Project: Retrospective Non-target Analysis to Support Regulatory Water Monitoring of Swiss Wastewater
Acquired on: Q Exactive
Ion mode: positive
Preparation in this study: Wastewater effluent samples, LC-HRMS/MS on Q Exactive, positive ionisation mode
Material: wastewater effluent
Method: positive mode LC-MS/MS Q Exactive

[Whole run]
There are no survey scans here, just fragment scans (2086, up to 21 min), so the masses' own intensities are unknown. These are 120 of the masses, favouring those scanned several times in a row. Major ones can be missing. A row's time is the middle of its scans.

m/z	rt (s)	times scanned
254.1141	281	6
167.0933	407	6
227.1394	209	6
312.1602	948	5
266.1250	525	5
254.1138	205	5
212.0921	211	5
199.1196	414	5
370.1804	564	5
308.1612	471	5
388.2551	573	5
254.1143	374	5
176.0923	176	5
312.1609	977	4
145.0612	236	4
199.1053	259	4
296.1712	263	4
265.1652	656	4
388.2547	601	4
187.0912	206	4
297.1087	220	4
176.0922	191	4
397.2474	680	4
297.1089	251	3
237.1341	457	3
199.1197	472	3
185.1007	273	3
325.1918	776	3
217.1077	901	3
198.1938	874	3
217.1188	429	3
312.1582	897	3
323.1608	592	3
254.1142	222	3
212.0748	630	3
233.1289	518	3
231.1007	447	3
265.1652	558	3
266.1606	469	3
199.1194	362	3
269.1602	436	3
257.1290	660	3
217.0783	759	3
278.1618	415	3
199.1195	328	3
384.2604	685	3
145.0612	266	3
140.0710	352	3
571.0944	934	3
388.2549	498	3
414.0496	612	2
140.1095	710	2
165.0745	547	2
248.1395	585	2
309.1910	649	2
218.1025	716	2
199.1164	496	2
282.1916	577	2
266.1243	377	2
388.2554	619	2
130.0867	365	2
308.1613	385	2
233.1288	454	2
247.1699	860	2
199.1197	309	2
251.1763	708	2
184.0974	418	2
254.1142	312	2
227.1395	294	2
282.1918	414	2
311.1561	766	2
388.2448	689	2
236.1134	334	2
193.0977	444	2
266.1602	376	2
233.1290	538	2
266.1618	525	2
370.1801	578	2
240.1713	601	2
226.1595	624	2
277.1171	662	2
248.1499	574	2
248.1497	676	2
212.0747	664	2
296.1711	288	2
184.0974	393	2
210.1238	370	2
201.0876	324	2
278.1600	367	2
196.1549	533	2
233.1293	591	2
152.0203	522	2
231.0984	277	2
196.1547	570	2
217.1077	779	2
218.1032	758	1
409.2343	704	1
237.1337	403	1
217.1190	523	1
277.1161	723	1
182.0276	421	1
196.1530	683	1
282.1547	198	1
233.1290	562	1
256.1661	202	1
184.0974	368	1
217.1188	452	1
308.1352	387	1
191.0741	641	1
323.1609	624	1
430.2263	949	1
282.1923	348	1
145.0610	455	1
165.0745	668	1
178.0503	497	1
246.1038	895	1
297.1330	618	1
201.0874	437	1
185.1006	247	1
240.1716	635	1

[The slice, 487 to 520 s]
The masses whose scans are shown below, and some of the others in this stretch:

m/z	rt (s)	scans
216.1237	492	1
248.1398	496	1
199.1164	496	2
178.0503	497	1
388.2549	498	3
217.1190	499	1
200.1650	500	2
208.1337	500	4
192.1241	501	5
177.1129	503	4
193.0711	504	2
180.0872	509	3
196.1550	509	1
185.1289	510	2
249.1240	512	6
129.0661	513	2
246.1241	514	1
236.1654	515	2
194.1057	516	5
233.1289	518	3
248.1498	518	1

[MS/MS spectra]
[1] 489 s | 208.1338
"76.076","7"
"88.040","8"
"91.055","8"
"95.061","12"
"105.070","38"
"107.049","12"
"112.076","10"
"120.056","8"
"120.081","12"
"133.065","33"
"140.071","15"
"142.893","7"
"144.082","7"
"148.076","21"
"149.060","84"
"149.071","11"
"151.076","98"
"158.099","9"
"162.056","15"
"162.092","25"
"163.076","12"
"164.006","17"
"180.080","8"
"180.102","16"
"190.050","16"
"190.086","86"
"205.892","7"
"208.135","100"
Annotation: The ion is C12H18NO2+. Confidence 0.99.
Peaks:
m/z 208.135 C12H18NO2+ precursor
m/z 180.102 C10H14NO2+ loss of C2H4
m/z 163.076 C10H11O2+ loss of C2H7N
m/z 162.092 C10H12NO+ loss of C2H6O
m/z 151.076 C9H11O2+ loss of C3H7N
m/z 149.060 C9H9O2+ loss of C3H9N
m/z 148.076 C9H10NO+ loss of C3H8O
m/z 144.082 C10H10N+
m/z 140.071 C7H10NO2+ loss of C5H8
m/z 133.065 C9H9O+ loss of C3H9NO
m/z 120.081 C8H10N+ loss of C4H8O2
m/z 112.076 C6H10NO+ loss of C6H8O
m/z 107.049 C7H7O+
m/z 105.070 C8H9+
m/z 91.055 C7H7+
m/z 88.040 C3H6NO2+
m/z 76.076 C3H10NO+

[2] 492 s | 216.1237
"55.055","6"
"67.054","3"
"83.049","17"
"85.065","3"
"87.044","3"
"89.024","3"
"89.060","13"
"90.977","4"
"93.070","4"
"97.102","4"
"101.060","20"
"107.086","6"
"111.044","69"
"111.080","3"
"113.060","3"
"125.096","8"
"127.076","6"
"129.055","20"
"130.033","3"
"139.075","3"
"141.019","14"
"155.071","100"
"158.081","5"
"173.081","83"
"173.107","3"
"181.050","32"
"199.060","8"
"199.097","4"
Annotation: Ion C10H18NO4+, likely [M+NH4]+ of C10H14O4; structure open. Confidence 0.82.
Possible structures for C10H14O4 [M+NH4]+ (probability):
0.31 bis(ethenyl) hexanedioate, C=COC(=O)CCCCC(=O)OC=C
0.69 other
Peaks:
m/z 199.097 C10H15O4+ loss of NH3
m/z 173.081 C8H13O4+ loss of C2H5N
m/z 158.081 C7H12NO3+ loss of C3H6O
m/z 155.071 C8H11O3+ loss of C2H7NO
m/z 129.055 C6H9O3+ loss of C4H9NO
m/z 127.076 C7H11O2+ loss of C3H7NO2
m/z 125.096 C8H13O+ loss of C2H5NO3
m/z 111.044 C6H7O2+
m/z 107.086 C8H11+
m/z 101.060 C5H9O2+
m/z 89.060 C4H9O2+
m/z 83.049 C5H7O+
m/z 55.055 C4H7+

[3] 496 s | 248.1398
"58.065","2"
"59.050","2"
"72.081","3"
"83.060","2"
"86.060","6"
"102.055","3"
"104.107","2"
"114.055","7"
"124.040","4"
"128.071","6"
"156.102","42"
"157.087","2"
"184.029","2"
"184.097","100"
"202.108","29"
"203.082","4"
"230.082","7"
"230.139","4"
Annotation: By mass alone: 156.102 C8H14NO2+, 128.071 C6H10NO2+, 114.055 C5H8NO2+, 86.060 C4H8NO+.

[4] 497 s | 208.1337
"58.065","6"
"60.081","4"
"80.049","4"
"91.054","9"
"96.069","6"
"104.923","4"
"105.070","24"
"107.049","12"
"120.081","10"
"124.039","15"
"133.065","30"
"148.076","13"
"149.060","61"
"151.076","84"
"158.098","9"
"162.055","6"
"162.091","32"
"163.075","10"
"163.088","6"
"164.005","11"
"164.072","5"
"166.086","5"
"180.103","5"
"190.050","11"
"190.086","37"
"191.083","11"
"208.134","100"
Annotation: The ion is C12H18NO2+. Confidence 0.99.
Peaks:
m/z 208.134 C12H18NO2+ precursor
m/z 180.103 C10H14NO2+ loss of C2H4
m/z 166.086 C9H12NO2+ loss of C3H6
m/z 164.072 C9H10NO2+ loss of C3H8
m/z 163.075 C10H11O2+ loss of C2H7N
m/z 162.091 C10H12NO+ loss of C2H6O
m/z 151.076 C9H11O2+ loss of C3H7N
m/z 149.060 C9H9O2+ loss of C3H9N
m/z 148.076 C9H10NO+ loss of C3H8O
m/z 133.065 C9H9O+ loss of C3H9NO
m/z 124.039 C6H6NO2+ loss of C6H12
m/z 120.081 C8H10N+ loss of C4H8O2
m/z 107.049 C7H7O+
m/z 105.070 C8H9+
m/z 91.054 C7H7+
m/z 80.049 C5H6N+
m/z 60.081 C3H10N+
m/z 58.065 C3H8N+

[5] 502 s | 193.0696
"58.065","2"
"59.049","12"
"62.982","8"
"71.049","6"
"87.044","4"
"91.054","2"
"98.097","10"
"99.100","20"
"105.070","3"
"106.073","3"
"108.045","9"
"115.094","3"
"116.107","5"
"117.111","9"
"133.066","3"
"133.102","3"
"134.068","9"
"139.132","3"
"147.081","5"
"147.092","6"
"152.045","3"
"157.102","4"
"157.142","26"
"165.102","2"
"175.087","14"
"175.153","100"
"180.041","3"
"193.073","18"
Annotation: By mass alone: 71.049 C4H7O+, 59.049 C3H7O+.

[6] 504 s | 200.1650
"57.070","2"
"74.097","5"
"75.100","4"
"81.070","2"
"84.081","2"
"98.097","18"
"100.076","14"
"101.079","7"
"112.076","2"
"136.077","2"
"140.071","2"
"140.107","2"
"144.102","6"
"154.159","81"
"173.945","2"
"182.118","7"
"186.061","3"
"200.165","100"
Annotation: Ion C11H22NO2+, likely [M+H]+ of C11H21NO2; structure open. Confidence 0.96.
Peaks:
m/z 200.165 C11H22NO2+ precursor
m/z 154.159 C10H20N+ loss of CH2O2
m/z 144.102 C7H14NO2+ loss of C4H8
m/z 100.076 C5H10NO+
m/z 98.097 C6H12N+
m/z 74.097 C4H12N+

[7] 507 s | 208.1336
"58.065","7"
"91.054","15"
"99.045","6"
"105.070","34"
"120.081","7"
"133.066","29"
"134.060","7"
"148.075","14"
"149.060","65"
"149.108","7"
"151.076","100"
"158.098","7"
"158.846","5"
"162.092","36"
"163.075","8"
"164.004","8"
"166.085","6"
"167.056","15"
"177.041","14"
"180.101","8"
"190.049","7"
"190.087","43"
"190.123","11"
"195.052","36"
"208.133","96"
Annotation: The ion is C12H18NO2+. Confidence 0.99.
Peaks:
m/z 208.133 C12H18NO2+ precursor
m/z 190.123 C12H16NO+ loss of H2O
m/z 163.075 C10H11O2+ loss of C2H7N
m/z 162.092 C10H12NO+ loss of C2H6O
m/z 151.076 C9H11O2+ loss of C3H7N
m/z 149.060 C9H9O2+ loss of C3H9N
m/z 148.075 C9H10NO+ loss of C3H8O
m/z 134.060 C8H8NO+ loss of C4H10O
m/z 133.066 C9H9O+ loss of C3H9NO
m/z 120.081 C8H10N+ loss of C4H8O2
m/z 105.070 C8H9+
m/z 99.045 C5H7O2+
m/z 91.054 C7H7+
m/z 58.065 C3H8N+

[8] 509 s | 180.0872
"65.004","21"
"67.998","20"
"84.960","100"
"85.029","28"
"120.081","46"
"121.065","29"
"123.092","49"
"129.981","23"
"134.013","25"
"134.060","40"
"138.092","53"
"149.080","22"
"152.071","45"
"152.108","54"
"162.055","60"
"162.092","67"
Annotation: No confident match or formula.

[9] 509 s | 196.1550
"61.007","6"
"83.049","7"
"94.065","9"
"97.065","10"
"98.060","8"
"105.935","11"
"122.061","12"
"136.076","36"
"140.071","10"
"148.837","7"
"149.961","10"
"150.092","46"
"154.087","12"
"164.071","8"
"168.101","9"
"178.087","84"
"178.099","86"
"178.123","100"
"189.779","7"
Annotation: No confident match or formula.

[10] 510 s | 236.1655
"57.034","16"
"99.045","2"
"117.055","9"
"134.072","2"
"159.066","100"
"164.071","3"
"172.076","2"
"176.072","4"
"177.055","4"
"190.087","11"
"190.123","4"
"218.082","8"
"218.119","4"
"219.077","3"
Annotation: By mass alone: 57.034 C3H5O+.

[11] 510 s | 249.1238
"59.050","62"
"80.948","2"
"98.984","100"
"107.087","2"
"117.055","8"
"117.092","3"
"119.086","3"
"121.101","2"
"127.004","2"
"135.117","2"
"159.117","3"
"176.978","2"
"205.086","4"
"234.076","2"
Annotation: By mass alone: 117.055 C5H9O3+, 59.050 C3H7O+.

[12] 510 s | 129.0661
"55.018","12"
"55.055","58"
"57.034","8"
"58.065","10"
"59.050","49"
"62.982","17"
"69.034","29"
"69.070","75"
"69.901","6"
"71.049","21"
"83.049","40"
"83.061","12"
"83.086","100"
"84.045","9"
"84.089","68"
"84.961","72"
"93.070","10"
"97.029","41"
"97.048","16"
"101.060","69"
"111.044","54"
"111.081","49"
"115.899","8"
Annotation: The ion is C5H9N2O2+.

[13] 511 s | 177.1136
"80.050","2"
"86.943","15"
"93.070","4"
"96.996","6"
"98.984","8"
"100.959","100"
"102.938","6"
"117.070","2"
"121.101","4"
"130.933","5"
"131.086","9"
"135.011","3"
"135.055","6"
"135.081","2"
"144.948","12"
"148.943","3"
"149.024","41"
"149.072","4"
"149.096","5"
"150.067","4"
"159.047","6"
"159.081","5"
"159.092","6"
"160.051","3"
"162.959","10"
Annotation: By mass alone: 131.086 C10H11+.

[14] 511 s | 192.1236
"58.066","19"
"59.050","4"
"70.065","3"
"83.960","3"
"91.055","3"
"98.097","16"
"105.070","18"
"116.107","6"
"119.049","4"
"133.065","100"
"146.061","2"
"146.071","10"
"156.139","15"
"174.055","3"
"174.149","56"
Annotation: Ion formula probably C8H18NO4+. The call may need more than this one scan.

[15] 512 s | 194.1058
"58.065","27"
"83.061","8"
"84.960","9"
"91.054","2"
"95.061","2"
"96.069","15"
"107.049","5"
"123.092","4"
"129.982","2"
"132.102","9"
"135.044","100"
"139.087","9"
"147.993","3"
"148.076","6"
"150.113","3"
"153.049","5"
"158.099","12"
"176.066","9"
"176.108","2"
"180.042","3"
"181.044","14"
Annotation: By mass alone: 139.087 C7H11N2O+, 83.061 C4H7N2+, 58.065 C3H8N+.

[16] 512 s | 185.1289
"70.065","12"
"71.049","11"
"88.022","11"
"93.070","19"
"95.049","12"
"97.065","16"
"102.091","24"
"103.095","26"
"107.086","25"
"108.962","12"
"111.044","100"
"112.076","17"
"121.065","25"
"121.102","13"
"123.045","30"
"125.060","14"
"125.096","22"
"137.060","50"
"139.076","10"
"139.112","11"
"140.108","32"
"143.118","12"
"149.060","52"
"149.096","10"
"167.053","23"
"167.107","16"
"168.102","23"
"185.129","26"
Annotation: Ion formula probably C9H17N2O2+. Confidence 0.89.
Peaks:
m/z 185.129 C9H17N2O2+ precursor
m/z 168.102 C9H14NO2+ loss of NH3
m/z 143.118 C7H15N2O+ loss of C2H2O
m/z 140.108 C8H14NO+ loss of CH3NO
m/z 139.076 C8H11O2+ loss of CH6N2
m/z 125.096 C8H13O+ loss of CH4N2O
m/z 125.060 C7H9O2+ loss of C2H8N2
m/z 121.065 C8H9O+
m/z 112.076 C6H10NO+ loss of C3H7NO
m/z 111.044 C6H7O2+ loss of C3H10N2
m/z 107.086 C8H11+ loss of CH6N2O2
m/z 102.091 C5H12NO+ loss of C4H5NO
m/z 97.065 C6H9O+ loss of C3H8N2O
m/z 95.049 C6H7O+ loss of C3H10N2O
m/z 93.070 C7H9+ loss of C2H8N2O2
m/z 71.049 C4H7O+
m/z 70.065 C4H8N+

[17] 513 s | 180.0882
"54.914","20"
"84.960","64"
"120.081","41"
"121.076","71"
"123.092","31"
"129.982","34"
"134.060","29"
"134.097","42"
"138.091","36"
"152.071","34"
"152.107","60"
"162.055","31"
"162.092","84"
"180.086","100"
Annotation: Ion formula probably C7H10N5O+. The call may need more than this one scan.

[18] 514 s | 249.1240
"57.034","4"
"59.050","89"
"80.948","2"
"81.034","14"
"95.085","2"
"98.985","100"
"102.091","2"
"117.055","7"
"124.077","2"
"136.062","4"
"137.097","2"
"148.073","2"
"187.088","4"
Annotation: By mass alone: 117.055 C5H9O3+, 81.034 C5H5O+, 59.050 C3H7O+.

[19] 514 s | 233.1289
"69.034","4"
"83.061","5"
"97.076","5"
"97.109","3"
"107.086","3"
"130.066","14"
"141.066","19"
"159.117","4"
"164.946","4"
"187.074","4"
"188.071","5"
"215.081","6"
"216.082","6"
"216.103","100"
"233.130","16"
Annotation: Ion C13H17N2O2+, likely [M+H]+ of C13H16N2O2; structure open. Confidence 0.88.
Peaks:
m/z 233.130 C13H17N2O2+ precursor
m/z 216.103 C13H14NO2+ loss of NH3
m/z 188.071 C11H10NO2+ loss of C2H7N
m/z 141.066 C6H9N2O2+ loss of C7H8
m/z 130.066 C9H8N+
m/z 97.076 C5H9N2+
m/z 83.061 C4H7N2+
m/z 69.034 C4H5O+

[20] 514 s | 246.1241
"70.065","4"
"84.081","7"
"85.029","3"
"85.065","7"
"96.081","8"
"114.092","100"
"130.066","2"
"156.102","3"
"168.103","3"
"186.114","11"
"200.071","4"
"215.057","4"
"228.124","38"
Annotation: [M+H]+ of C13H15N3O2; best candidate, uncertain: 4-Acetamidoantipyrine, CC(=O)Nc1c(C)n(C)n(-c2ccccc2)c1=O. The call may need more than this one scan. Confidence 0.56.
Possible structures for C13H15N3O2 [M+H]+ (probability):
0.56 4-Acetamidoantipyrine, CC(=O)Nc1c(C)n(C)n(-c2ccccc2)c1=O
0.44 other
Peaks:
m/z 114.092 C6H12NO+
m/z 96.081 C6H10N+
m/z 85.065 C5H9O+
m/z 84.081 C5H10N+
m/z 70.065 C4H8N+

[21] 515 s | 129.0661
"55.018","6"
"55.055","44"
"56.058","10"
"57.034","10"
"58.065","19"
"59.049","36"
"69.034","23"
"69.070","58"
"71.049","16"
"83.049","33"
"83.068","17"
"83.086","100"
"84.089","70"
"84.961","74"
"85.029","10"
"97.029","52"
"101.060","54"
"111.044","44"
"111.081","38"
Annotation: The ion is C5H9N2O2+.

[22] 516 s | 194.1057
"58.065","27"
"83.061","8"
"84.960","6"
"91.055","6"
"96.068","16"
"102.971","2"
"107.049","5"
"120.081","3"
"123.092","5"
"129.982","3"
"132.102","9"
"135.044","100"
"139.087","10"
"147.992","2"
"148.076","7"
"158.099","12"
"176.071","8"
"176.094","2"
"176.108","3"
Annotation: By mass alone: 139.087 C7H11N2O+, 83.061 C4H7N2+, 58.065 C3H8N+.

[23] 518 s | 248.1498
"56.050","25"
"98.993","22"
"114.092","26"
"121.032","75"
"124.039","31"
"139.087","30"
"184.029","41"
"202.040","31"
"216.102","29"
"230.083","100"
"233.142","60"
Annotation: By mass alone: 139.087 C7H11N2O+, 114.092 C6H12NO+, 56.050 C3H6N+.

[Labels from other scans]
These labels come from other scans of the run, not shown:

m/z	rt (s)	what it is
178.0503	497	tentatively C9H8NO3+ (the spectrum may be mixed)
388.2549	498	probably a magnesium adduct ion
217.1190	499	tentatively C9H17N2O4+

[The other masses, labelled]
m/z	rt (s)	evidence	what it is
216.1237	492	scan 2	probably C10H14O4 [M+NH4]+
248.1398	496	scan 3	unknown
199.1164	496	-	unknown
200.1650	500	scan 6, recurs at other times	probably C11H21NO2 [M+H]+ (perhaps background, or a peak's tail)
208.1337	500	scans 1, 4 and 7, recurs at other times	C12H18NO2+ (perhaps background, or a peak's tail)
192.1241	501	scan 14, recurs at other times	tentatively C8H18NO4+ (perhaps background, or a peak's tail)
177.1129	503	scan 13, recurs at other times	unknown (perhaps background, or a peak's tail)
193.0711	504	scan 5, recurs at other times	unknown (perhaps background, or a peak's tail)
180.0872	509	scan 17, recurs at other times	tentatively C7H10N5O+ (perhaps background, or a peak's tail)
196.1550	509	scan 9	unknown
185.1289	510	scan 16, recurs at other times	tentatively C9H17N2O2+ (perhaps background, or a peak's tail)
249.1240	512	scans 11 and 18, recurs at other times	unknown (perhaps background, or a peak's tail)
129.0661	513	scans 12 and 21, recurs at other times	probably C5H9N2O2+ (perhaps background, or a peak's tail)
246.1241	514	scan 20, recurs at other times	tentatively 4-Acetamidoantipyrine, C13H15N3O2 [M+H]+ (perhaps background, or a peak's tail)
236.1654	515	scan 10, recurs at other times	unknown (perhaps background, or a peak's tail)
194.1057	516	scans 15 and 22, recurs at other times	unknown (perhaps background, or a peak's tail)
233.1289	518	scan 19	probably C13H16N2O2 [M+H]+
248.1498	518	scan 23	unknown